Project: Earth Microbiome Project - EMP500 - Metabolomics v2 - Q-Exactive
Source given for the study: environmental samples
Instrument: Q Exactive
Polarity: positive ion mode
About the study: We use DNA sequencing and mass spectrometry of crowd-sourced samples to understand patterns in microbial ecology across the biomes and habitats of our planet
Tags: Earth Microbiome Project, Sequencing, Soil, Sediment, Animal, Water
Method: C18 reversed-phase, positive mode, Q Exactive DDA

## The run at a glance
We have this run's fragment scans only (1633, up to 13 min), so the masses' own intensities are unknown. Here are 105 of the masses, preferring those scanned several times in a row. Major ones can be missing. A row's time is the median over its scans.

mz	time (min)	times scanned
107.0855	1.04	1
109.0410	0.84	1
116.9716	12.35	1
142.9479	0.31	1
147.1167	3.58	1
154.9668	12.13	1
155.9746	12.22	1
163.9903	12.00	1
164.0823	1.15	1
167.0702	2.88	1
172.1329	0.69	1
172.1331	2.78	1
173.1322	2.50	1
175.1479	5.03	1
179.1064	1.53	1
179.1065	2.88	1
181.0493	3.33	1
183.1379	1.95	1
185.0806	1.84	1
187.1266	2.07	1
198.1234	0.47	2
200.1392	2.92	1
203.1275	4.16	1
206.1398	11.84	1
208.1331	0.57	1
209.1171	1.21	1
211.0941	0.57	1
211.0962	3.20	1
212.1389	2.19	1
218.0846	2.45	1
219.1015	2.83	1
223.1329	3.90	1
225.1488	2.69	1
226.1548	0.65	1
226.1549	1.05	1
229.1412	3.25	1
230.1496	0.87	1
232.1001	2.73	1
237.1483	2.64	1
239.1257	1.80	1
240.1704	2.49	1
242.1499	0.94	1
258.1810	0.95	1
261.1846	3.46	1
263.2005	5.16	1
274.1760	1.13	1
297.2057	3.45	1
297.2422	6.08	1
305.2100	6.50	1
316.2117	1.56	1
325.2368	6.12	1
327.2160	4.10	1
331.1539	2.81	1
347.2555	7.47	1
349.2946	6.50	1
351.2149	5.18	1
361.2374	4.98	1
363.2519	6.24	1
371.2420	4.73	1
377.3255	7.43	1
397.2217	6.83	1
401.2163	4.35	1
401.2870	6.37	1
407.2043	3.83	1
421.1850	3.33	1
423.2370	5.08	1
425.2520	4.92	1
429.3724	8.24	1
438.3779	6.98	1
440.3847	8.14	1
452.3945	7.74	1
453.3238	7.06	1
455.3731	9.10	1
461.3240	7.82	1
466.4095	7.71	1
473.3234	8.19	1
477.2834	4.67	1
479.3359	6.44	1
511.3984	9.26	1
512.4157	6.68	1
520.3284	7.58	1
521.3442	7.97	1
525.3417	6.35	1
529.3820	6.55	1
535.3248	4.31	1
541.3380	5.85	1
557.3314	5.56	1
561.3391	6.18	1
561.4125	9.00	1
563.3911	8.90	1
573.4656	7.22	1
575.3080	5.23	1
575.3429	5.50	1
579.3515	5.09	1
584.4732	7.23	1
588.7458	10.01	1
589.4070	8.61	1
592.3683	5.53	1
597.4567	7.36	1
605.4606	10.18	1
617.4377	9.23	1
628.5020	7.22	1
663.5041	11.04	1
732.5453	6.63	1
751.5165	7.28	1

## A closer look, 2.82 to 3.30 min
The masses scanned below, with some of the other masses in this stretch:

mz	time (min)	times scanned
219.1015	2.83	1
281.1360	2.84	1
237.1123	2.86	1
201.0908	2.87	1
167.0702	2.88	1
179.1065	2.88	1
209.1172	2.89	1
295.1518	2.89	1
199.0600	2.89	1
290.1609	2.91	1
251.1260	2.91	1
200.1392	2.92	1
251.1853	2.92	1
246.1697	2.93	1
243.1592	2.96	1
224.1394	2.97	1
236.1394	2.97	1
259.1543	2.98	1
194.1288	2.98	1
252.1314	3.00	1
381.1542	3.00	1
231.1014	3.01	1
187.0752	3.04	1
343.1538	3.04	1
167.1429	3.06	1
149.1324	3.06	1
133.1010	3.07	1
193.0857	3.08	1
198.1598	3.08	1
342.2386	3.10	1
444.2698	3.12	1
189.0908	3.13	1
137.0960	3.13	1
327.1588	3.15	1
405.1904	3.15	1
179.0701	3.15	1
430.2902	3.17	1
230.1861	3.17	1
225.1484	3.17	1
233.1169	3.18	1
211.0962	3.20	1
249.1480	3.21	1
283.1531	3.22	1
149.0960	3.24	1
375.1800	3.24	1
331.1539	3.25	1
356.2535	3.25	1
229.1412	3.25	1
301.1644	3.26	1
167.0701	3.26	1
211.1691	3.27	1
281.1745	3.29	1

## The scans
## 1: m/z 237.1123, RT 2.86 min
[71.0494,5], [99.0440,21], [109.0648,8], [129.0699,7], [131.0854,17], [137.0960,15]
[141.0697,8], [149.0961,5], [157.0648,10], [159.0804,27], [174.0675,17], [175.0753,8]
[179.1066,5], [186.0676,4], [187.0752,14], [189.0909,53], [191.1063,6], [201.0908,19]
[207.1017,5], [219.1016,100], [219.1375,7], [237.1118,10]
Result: The ion is C13H17O4+. Confidence 0.99.
Fragment ions: 237.1118: C13H17O4+ (precursor); 219.1016: C13H15O3+ (H2O lost); 207.1017: C12H15O3+ (CH2O lost); 201.0908: C13H13O2+ (2 H2O lost); 191.1063: C12H15O2+ (CH2O2 lost); 189.0909: C12H13O2+ (CH4O2 lost); 187.0752: C12H11O2+; 179.1066: C11H15O2+ (C2H2O2 lost); 175.0753: C11H11O2+ (C2H6O2 lost); 174.0675: C11H10O2+•; 159.0804: C11H11O+ (C2H6O3 lost); 157.0648: C11H9O+; 149.0961: C10H13O+ (C3H4O3 lost); 141.0697: C11H9+; 137.0960: C9H13O+; 131.0854: C10H11+; 129.0699: C10H9+; 109.0648: C7H9O+; 99.0440: C5H7O2+; 71.0494: C4H7O+

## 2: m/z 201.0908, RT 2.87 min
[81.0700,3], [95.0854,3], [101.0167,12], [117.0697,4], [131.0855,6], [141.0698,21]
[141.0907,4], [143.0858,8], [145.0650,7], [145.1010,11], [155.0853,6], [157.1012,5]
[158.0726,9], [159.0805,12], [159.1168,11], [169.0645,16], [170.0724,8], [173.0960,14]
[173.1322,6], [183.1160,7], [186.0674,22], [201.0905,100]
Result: The ion is C13H13O2+. Confidence 1.00.
Fragment ions: 201.0905: C13H13O2+ (precursor); 186.0674: C12H10O2+•; 173.0960: C12H13O+ (CO lost); 170.0724: C12H10O+•; 169.0645: C12H9O+ (CH4O lost); 159.0805: C11H11O+ (C2H2O lost); 158.0726: C11H10O+•; 157.1012: C12H13+ (CO2 lost); 155.0853: C12H11+ (CH2O2 lost); 145.1010: C11H13+ (C2O2 lost); 145.0650: C10H9O+ (C3H4O lost); 143.0858: C11H11+ (C2H2O2 lost); 141.0698: C11H9+ (C2H4O2 lost); 131.0855: C10H11+ (C3H2O2 lost); 117.0697: C9H9+ (C4H4O2 lost); 81.0700: C6H9+

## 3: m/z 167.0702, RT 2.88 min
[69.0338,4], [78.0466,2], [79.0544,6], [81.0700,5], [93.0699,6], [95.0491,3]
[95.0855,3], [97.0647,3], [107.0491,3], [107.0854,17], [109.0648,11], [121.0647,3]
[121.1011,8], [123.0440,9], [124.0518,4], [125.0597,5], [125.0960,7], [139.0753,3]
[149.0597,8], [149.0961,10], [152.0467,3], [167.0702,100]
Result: Ion C9H11O3+, likely [M+H]+ of C9H10O3; structure open. Confidence 0.83.
Fragment ions: 167.0702: C9H11O3+ (precursor); 152.0467: C8H8O3+•; 149.0597: C9H9O2+ (H2O lost); 139.0753: C8H11O2+ (CO lost); 125.0597: C7H9O2+ (C2H2O lost); 124.0518: C7H8O2+•; 123.0440: C7H7O2+ (C2H4O lost); 121.0647: C8H9O+ (CH2O2 lost); 109.0648: C7H9O+ (C2H2O2 lost); 107.0491: C7H7O+ (C2H4O2 lost); 97.0647: C6H9O+ (C3H2O2 lost); 95.0855: C7H11+ (C2O3 lost); 95.0491: C6H7O+ (C3H4O2 lost); 93.0699: C7H9+ (C2H2O3 lost); 81.0700: C6H9+ (C3H2O3 lost); 79.0544: C6H7+ (C3H4O3 lost); 78.0466: C6H6+•; 69.0338: C4H5O+ (C5H6O2 lost)

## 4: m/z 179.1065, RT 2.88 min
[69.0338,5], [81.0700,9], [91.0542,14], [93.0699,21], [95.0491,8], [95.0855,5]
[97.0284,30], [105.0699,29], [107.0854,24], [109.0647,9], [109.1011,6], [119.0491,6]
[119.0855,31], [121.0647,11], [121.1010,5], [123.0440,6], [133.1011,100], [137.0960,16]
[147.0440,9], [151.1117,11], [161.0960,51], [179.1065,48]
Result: Ion C11H15O2+, likely [M+H]+ of C11H14O2; structure open. Confidence 0.77.
Candidates, with the chance of each: Loliolide, CC1(C)CC(O)CC2(C)OC(=O)C=C12 as [M+H-H2O]+ (0.19); 4a,7-dimethyl-6,8a-dihydro-5H-chromen-2-one, CC1=CC2OC(=O)C=CC2(C)CC1 as [M+H]+ (0.04); other (0.77)
Fragment ions: 179.1065: C11H15O2+ (precursor); 161.0960: C11H13O+ (H2O lost); 151.1117: C10H15O+ (CO lost); 137.0960: C9H13O+ (C2H2O lost); 133.1011: C10H13+ (CH2O2 lost); 123.0440: C7H7O2+ (C4H8 lost); 121.1010: C9H13+ (C2H2O2 lost); 121.0647: C8H9O+ (C3H6O lost); 119.0855: C9H11+ (C2H4O2 lost); 119.0491: C8H7O+ (C3H8O lost); 109.1011: C8H13+ (C3H2O2 lost); 109.0647: C7H9O+ (C4H6O lost); 107.0854: C8H11+ (C3H4O2 lost); 105.0699: C8H9+ (C3H6O2 lost); 97.0284: C5H5O2+ (C6H10 lost); 95.0855: C7H11+ (C4H4O2 lost); 95.0491: C6H7O+ (C5H8O lost); 93.0699: C7H9+ (C4H6O2 lost); 91.0542: C7H7+ (C4H8O2 lost); 81.0700: C6H9+ (C5H6O2 lost); 69.0338: C4H5O+

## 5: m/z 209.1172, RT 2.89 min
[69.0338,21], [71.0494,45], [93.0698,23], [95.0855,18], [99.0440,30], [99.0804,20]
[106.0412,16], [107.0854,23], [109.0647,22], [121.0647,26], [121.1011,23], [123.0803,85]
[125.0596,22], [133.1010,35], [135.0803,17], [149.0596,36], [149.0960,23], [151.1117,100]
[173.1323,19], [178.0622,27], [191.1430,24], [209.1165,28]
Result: The ion is C12H17O3+. Confidence 0.99.
Fragment ions: 209.1165: C12H17O3+ (precursor); 151.1117: C10H15O+ (C2H2O2 lost); 149.0960: C10H13O+ (C2H4O2 lost); 149.0596: C9H9O2+ (C3H8O lost); 135.0803: C9H11O+ (C3H6O2 lost); 133.1010: C10H13+ (C2H4O3 lost); 125.0596: C7H9O2+ (C5H8O lost); 123.0803: C8H11O+ (C4H6O2 lost); 121.1011: C9H13+ (C3H4O3 lost); 121.0647: C8H9O+ (C4H8O2 lost); 109.0647: C7H9O+; 107.0854: C8H11+; 106.0412: C7H6O+•; 99.0804: C6H11O+; 99.0440: C5H7O2+; 95.0855: C7H11+; 93.0698: C7H9+; 71.0494: C4H7O+; 69.0338: C4H5O+

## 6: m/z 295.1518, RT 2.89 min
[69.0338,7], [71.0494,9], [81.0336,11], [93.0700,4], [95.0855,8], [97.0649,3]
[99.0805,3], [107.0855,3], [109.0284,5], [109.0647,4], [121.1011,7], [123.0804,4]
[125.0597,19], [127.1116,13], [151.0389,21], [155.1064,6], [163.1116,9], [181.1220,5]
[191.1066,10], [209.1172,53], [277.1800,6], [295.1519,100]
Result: Best ion formula, uncertain: C14H24NaO5+. This ion alone may not settle the call. Confidence 0.67.
Fragment ions: 295.1519: C14H24NaO5+ (precursor); 209.1172: C12H17O3+; 191.1066: C12H15O2+; 181.1220: C11H17O2+; 163.1116: C11H15O+; 155.1064: C9H15O2+; 151.0389: C8H7O3+; 127.1116: C8H15O+; 125.0597: C7H9O2+; 123.0804: C8H11O+; 121.1011: C9H13+; 109.0647: C7H9O+; 109.0284: C6H5O2+; 107.0855: C8H11+; 99.0805: C6H11O+; 97.0649: C6H9O+; 95.0855: C7H11+; 93.0700: C7H9+; 81.0336: C5H5O+; 71.0494: C4H7O+; 69.0338: C4H5O+

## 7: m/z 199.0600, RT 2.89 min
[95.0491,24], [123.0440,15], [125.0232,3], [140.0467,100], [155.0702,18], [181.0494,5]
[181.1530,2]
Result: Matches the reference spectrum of Syringic acid. Formula C9H10O5, ion [M+H]+, structure COc1cc(C(=O)O)cc(OC)c1O. No standard was run, so an isomer is possible. Compound class: Benzenoids > Benzene and substituted derivatives.
Fragment ions: 181.0494: C9H9O4+ (H2O lost); 155.0702: C8H11O3+ (CO2 lost); 140.0467: C7H8O3+•; 125.0232: C6H5O3+ (C3H6O2 lost); 123.0440: C7H7O2+ (C2H4O3 lost); 95.0491: C6H7O+

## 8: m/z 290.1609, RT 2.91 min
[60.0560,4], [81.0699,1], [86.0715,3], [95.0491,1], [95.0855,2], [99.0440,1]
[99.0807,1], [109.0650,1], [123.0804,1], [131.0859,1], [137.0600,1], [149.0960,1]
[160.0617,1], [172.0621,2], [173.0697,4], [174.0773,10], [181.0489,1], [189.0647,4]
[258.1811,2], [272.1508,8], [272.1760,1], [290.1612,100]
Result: Ion C14H20N5O2+, likely [M+H]+ of C14H19N5O2; structure open. Confidence 0.87.
Candidates for C14H19N5O2 [M+H]+, with the chance of each: CCCCCC(O)C(O)c1cnc2c3[nH]cnc3ncn12 (in silico) (0.21); other (0.79)
Fragment ions: 290.1612: C14H20N5O2+ (precursor); 272.1508: C14H18N5O+ (H2O lost); 174.0773: C8H8N5+; 173.0697: C8H7N5+•; 172.0621: C8H6N5+; 160.0617: C7H6N5+; 149.0960: C10H13O+; 137.0600: C8H9O2+; 131.0859: C10H11+; 123.0804: C8H11O+; 109.0650: C7H9O+; 99.0807: C6H11O+; 99.0440: C5H7O2+; 95.0855: C7H11+; 95.0491: C6H7O+; 86.0715: C3H8N3+; 81.0699: C6H9+

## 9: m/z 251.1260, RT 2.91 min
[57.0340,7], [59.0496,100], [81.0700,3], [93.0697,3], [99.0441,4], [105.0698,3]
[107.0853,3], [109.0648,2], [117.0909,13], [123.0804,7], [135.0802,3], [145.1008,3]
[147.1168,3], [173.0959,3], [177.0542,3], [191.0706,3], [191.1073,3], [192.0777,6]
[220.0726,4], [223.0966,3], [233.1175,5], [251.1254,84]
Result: Best ion formula, uncertain: C12H20NaO4+. This ion alone may not settle the call. Confidence 0.71.
Fragment ions: 251.1254: C12H20NaO4+ (precursor); 123.0804: C8H11O+; 117.0909: C6H13O2+; 99.0441: C5H7O2+; 59.0496: C3H7O+; 57.0340: C3H5O+

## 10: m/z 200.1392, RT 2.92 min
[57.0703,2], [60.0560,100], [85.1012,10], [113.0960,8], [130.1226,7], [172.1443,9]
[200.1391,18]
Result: Ion C9H18N3O2+, likely [M+H]+ of C9H17N3O2; structure open. Confidence 0.75.
Fragment ions: 200.1391: C9H18N3O2+ (precursor); 172.1443: C8H18N3O+ (CO lost); 130.1226: C7H16NO+ (C2H2N2O lost); 113.0960: C7H13O+ (C2H5N3O lost); 85.1012: C6H13+

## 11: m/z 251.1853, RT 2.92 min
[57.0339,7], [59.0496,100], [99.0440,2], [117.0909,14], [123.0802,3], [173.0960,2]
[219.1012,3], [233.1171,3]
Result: Tentatively Tetrapropylene glycol, CC(O)COC(C)COC(C)COC(C)CO (C12H26O5, [M+H]+). Confidence 0.51. Class: Organooxygen compounds.
Candidates for C12H26O5 [M+H]+, with the chance of each: Tetrapropylene glycol, CC(O)COC(C)COC(C)COC(C)CO (0.51); CC(O)COCC(C)OC(C)COCC(C)O (0.07); 1-[2-[2-(2-hydroxypropoxy)propoxy]propoxy]propan-2-ol, CC(O)COCC(C)OCC(C)OCC(C)O (0.06); 3-[3-[3-(3-hydroxypropoxy)propoxy]propoxy]propan-1-ol, OCCCOCCCOCCCOCCCO (0.04); other (0.32)
Fragment ions: 117.0909: C6H13O2+; 59.0496: C3H7O+; 57.0339: C3H5O+

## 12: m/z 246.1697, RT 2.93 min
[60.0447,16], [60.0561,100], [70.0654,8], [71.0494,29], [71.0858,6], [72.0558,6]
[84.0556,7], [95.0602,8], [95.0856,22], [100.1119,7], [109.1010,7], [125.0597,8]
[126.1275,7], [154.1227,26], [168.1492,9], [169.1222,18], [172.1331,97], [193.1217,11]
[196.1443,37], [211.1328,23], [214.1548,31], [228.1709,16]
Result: The ion is C12H24NO4+. This scan alone may not settle the call. Confidence 0.98.
Fragment ions: 211.1328: C12H19O3+ (H2O + NH3 lost); 193.1217: C12H17O2+ (2 H2O + NH3 lost); 172.1331: C9H18NO2+ (C3H6O2 lost); 169.1222: C10H17O2+ (C2H7NO2 lost); 154.1227: C9H16NO+ (C3H8O3 lost); 126.1275: C8H16N+; 125.0597: C7H9O2+; 109.1010: C8H13+; 100.1119: C6H14N+; 95.0856: C7H11+; 71.0858: C5H11+; 71.0494: C4H7O+; 70.0654: C4H8N+; 60.0447: C2H6NO+

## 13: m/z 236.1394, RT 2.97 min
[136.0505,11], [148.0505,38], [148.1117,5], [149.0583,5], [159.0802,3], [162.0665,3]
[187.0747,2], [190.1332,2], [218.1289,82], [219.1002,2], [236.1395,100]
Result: Tentatively 3,N4-Hydroxy-epoxyoctenal-cytosine, CCCCCC(O)c1cnc2cc[nH]c(=O)n12 (C12H17N3O2, [M+H]+). Confidence 0.60.
Candidates for C12H17N3O2 [M+H]+, with the chance of each: 3,N4-Hydroxy-epoxyoctenal-cytosine, CCCCCC(O)c1cnc2cc[nH]c(=O)n12 (0.60); CCC(CO)CCc1c[nH]c2c(=O)[nH]cnc12 (0.09); CCC(O)CCCc1c[nH]c2c(=O)[nH]cnc12 (0.06); other (0.25)
Fragment ions: 236.1395: C12H18N3O2+ (precursor); 218.1289: C12H16N3O+ (H2O lost); 148.1117: C10H14N+ (C2H4N2O2 lost); 148.0505: C7H6N3O+ (C5H12O lost); 136.0505: C6H6N3O+

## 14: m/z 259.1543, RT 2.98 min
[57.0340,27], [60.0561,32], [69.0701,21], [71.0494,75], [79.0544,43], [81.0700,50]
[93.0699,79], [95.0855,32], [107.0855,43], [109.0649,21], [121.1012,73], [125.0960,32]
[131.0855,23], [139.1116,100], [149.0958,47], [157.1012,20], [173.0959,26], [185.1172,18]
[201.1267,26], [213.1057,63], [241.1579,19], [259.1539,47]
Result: Best ion formula, uncertain: C13H23O5+. Confidence 0.84.
Fragment ions: 259.1539: C13H23O5+ (precursor); 185.1172: C10H17O3+ (C3H6O2 lost); 173.0959: C12H13O+; 157.1012: C12H13+; 149.0958: C10H13O+; 139.1116: C9H15O+; 131.0855: C10H11+; 121.1012: C9H13+; 109.0649: C7H9O+; 107.0855: C8H11+; 95.0855: C7H11+; 93.0699: C7H9+; 81.0700: C6H9+; 79.0544: C6H7+; 71.0494: C4H7O+; 69.0701: C5H9+; 57.0340: C3H5O+

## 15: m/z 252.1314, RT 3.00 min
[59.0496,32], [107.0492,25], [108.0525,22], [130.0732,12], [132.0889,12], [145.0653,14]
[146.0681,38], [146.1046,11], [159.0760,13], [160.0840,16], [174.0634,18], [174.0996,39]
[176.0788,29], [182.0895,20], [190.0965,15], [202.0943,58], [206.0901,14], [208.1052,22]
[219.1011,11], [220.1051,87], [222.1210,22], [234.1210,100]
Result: Ranked ion formulas (unconfirmed): C10H19N3NaO3+, score 0.23. Losses from the precursor: H2O to 234.1210, CH2O to 222.1210, CH4O to 220.1051, C2H6O to 206.0901. By mass alone: 159.0760 C6H11N2O3+.

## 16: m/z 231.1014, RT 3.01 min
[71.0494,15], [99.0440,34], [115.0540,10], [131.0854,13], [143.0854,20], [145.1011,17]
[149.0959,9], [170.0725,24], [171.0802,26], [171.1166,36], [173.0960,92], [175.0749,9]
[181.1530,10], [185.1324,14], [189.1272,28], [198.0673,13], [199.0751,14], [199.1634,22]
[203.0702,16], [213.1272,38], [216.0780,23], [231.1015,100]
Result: Ion C14H15O3+, likely [M+H]+ of C14H14O3; structure open. Confidence 0.78.
Candidates for C14H14O3 [M+H]+, with the chance of each: Aucuparin, COc1cc(-c2ccccc2)cc(OC)c1O (0.40); other (0.60)
Fragment ions: 231.1015: C14H15O3+ (precursor); 216.0780: C13H12O3+•; 203.0702: C12H11O3+ (C2H4 lost); 199.0751: C13H11O2+ (CH4O lost); 198.0673: C13H10O2+•; 175.0749: C11H11O2+ (C3H4O lost); 173.0960: C12H13O+ (C2H2O2 lost); 171.0802: C12H11O+ (C2H4O2 lost); 170.0725: C12H10O+•; 149.0959: C10H13O+ (C4H2O2 lost); 145.1011: C11H13+ (C3H2O3 lost); 143.0854: C11H11+ (C3H4O3 lost); 131.0854: C10H11+; 115.0540: C9H7+; 99.0440: C5H7O2+; 71.0494: C4H7O+

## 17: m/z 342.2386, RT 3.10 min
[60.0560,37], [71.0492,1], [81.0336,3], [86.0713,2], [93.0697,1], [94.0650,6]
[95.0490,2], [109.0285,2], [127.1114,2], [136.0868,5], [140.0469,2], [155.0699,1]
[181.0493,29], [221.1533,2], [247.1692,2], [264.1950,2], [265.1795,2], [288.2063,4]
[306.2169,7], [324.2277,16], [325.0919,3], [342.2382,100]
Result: Ion C17H32N3O4+, likely [M+H]+ of C17H31N3O4; structure open. This scan alone may not settle the call. Confidence 0.90.
Candidates for C17H31N3O4 [M+H]+, with the chance of each: COC(=O)C(CC(C)C)NC(=O)C(NC(=O)C1CCCN1)C(C)C (in silico) (0.10); CCC(C)C(NC(=O)C(NC(=O)C1CCCN1)C(C)C)C(=O)OC (in silico) (0.09); other (0.81)
Fragment ions: 342.2382: C17H32N3O4+ (precursor); 324.2277: C17H30N3O3+ (H2O lost); 306.2169: C17H28N3O2+ (2 H2O lost); 288.2063: C17H26N3O+ (3 H2O lost); 265.1795: C16H25O3+ (CH7N3O lost); 264.1950: C16H26NO2+ (CH6N2O2 lost); 247.1692: C16H23O2+; 221.1533: C14H21O2+; 181.0493: C9H9O4+; 136.0868: C7H10N3+; 127.1114: C8H15O+; 109.0285: C6H5O2+; 95.0490: C6H7O+; 94.0650: C6H8N+; 86.0713: C3H8N3+; 81.0336: C5H5O+; 71.0492: C4H7O+

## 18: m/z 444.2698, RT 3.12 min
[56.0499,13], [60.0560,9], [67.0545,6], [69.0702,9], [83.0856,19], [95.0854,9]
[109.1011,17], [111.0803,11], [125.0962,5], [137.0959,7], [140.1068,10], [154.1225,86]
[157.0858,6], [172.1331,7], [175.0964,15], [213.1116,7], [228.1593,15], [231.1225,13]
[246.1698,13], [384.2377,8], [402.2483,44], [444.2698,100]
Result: Ranked ion formulas (unconfirmed): C21H38N3O7+, score 0.63. The first would be C21H37N3O7 as [M+H]+. If C21H38N3O7+: assigned product ions: 402.2483 C20H36NO7+, 384.2377 C20H34NO6+, 246.1698 C12H24NO4+, 231.1225 C11H19O5+, 228.1593 C12H22NO3+, 213.1116 C11H17O4+, 175.0964 C8H15O4+, 172.1331 C9H18NO2+, 157.0858 C8H13O3+, 154.1225 C9H16NO+, 140.1068 C8H14NO+, 137.0959 C9H13O+, 111.0803 C7H11O+, 109.1011 C8H13+, 95.0854 C7H11+, 83.0856 C6H11+, 69.0702 C5H9+, 67.0545 C5H7+, 56.0499 C3H6N+.

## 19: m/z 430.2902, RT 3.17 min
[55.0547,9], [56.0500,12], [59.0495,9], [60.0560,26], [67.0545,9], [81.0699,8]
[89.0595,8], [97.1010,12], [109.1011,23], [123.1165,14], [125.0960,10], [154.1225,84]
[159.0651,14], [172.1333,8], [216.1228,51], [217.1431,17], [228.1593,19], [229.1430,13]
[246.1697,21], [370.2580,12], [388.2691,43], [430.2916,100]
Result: Best ion formula, uncertain: C21H40N3O6+. This ion alone may not settle the call. Confidence 0.66.
Fragment ions: 430.2916: C21H40N3O6+ (precursor); 388.2691: C20H38NO6+ (CH2N2 lost); 370.2580: C20H36NO5+ (CH4N2O lost); 246.1697: C12H24NO4+; 229.1430: C12H21O4+; 228.1593: C12H22NO3+; 217.1431: C11H21O4+; 216.1228: C10H18NO4+; 172.1333: C9H18NO2+; 159.0651: C7H11O4+; 154.1225: C9H16NO+; 123.1165: C9H15+; 109.1011: C8H13+; 97.1010: C7H13+; 81.0699: C6H9+; 67.0545: C5H7+; 59.0495: C3H7O+; 56.0500: C3H6N+; 55.0547: C4H7+

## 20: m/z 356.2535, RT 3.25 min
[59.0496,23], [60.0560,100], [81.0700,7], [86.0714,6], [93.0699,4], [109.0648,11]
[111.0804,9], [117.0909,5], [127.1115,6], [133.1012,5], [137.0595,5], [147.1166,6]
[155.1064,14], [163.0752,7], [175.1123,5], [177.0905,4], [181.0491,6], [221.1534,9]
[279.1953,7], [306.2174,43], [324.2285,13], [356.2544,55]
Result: Best ion formula, uncertain: C18H34N3O4+. This scan alone may not settle the call. Confidence 0.66.
Fragment ions: 356.2544: C18H34N3O4+ (precursor); 324.2285: C17H30N3O3+ (CH4O lost); 306.2174: C17H28N3O2+; 279.1953: C17H27O3+ (CH7N3O lost); 221.1534: C14H21O2+; 181.0491: C9H9O4+; 177.0905: C11H13O2+; 175.1123: C12H15O+; 163.0752: C10H11O2+; 155.1064: C9H15O2+; 147.1166: C11H15+; 137.0595: C8H9O2+; 133.1012: C10H13+; 127.1115: C8H15O+; 117.0909: C6H13O2+; 111.0804: C7H11O+; 109.0648: C7H9O+; 93.0699: C7H9+; 86.0714: C3H8N3+; 81.0700: C6H9+; 59.0496: C3H7O+

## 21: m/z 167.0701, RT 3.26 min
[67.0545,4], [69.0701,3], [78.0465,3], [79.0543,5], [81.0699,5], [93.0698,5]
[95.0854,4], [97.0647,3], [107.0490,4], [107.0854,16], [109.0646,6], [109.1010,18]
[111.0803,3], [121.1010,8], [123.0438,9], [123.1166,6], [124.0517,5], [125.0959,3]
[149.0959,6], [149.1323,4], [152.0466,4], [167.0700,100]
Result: Ion C9H11O3+, likely [M+H]+ of C9H10O3; structure open. Confidence 0.74.
Candidates, with the chance of each: 3,4-Dimethoxybenzaldehyde, COc1ccc(C=O)cc1OC as [M+H]+ (0.09); COc1cc(CO)cc(OC)c1O as [M+H-H2O]+ (0.05); other (0.86)
Fragment ions: 167.0700: C9H11O3+ (precursor); 152.0466: C8H8O3+•; 124.0517: C7H8O2+•; 123.0438: C7H7O2+ (C2H4O lost); 111.0803: C7H11O+ (C2O2 lost); 109.0646: C7H9O+ (C2H2O2 lost); 107.0490: C7H7O+ (C2H4O2 lost); 97.0647: C6H9O+ (C3H2O2 lost); 95.0854: C7H11+ (C2O3 lost); 93.0698: C7H9+ (C2H2O3 lost); 81.0699: C6H9+ (C3H2O3 lost); 79.0543: C6H7+ (C3H4O3 lost); 78.0465: C6H6+•; 69.0701: C5H9+ (C4H2O3 lost); 67.0545: C5H7+

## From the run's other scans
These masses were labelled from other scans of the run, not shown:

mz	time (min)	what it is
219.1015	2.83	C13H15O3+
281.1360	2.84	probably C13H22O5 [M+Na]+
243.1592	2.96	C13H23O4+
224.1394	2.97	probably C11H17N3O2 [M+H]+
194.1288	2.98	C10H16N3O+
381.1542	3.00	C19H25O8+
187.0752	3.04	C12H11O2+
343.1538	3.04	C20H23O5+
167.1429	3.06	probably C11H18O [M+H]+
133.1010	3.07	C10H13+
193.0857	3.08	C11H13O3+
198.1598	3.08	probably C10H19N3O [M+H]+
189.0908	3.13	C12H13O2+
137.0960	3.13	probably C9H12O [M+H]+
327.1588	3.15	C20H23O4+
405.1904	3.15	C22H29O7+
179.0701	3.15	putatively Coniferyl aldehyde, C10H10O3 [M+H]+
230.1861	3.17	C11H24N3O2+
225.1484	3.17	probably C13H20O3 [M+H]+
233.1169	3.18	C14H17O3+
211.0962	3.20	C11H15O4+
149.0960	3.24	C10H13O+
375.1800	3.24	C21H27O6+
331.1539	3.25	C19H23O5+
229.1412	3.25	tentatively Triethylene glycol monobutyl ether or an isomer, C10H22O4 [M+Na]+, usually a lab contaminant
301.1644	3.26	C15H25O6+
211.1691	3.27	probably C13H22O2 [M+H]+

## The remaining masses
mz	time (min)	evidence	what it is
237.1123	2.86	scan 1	C13H17O4+
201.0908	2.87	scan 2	C13H13O2+
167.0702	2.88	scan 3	probably C9H10O3 [M+H]+
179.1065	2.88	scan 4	probably C11H14O2 [M+H]+
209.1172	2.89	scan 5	C12H17O3+
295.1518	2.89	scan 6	tentatively C14H24NaO5+
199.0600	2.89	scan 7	putatively Syringic acid, C9H10O5 [M+H]+
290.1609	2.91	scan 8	probably C14H19N5O2 [M+H]+
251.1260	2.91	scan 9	tentatively C12H20NaO4+
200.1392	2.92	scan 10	probably C9H17N3O2 [M+H]+
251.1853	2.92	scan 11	tentatively Tetrapropylene glycol, C12H26O5 [M+H]+, usually a lab contaminant
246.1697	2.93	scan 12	probably C12H24NO4+
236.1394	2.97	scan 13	tentatively 3,N4-Hydroxy-epoxyoctenal-cytosine, C12H17N3O2 [M+H]+
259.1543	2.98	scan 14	tentatively C13H23O5+
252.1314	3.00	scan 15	unassigned
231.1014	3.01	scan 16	probably C14H14O3 [M+H]+
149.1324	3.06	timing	probably [M+H-H2O]+ of the molecule that gives 167.1429 (C11H18O)
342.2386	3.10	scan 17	probably C17H31N3O4 [M+H]+
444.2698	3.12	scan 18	unassigned
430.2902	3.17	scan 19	tentatively C21H40N3O6+
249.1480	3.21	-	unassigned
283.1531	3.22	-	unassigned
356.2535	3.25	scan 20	tentatively C18H34N3O4+
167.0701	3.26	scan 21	probably C9H10O3 [M+H]+
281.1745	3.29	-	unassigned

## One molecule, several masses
- At 3.06 min, 2 masses probably come from one molecule, C11H18O: 167.1429 [M+H]+ and 149.1324 [M+H-H2O]+.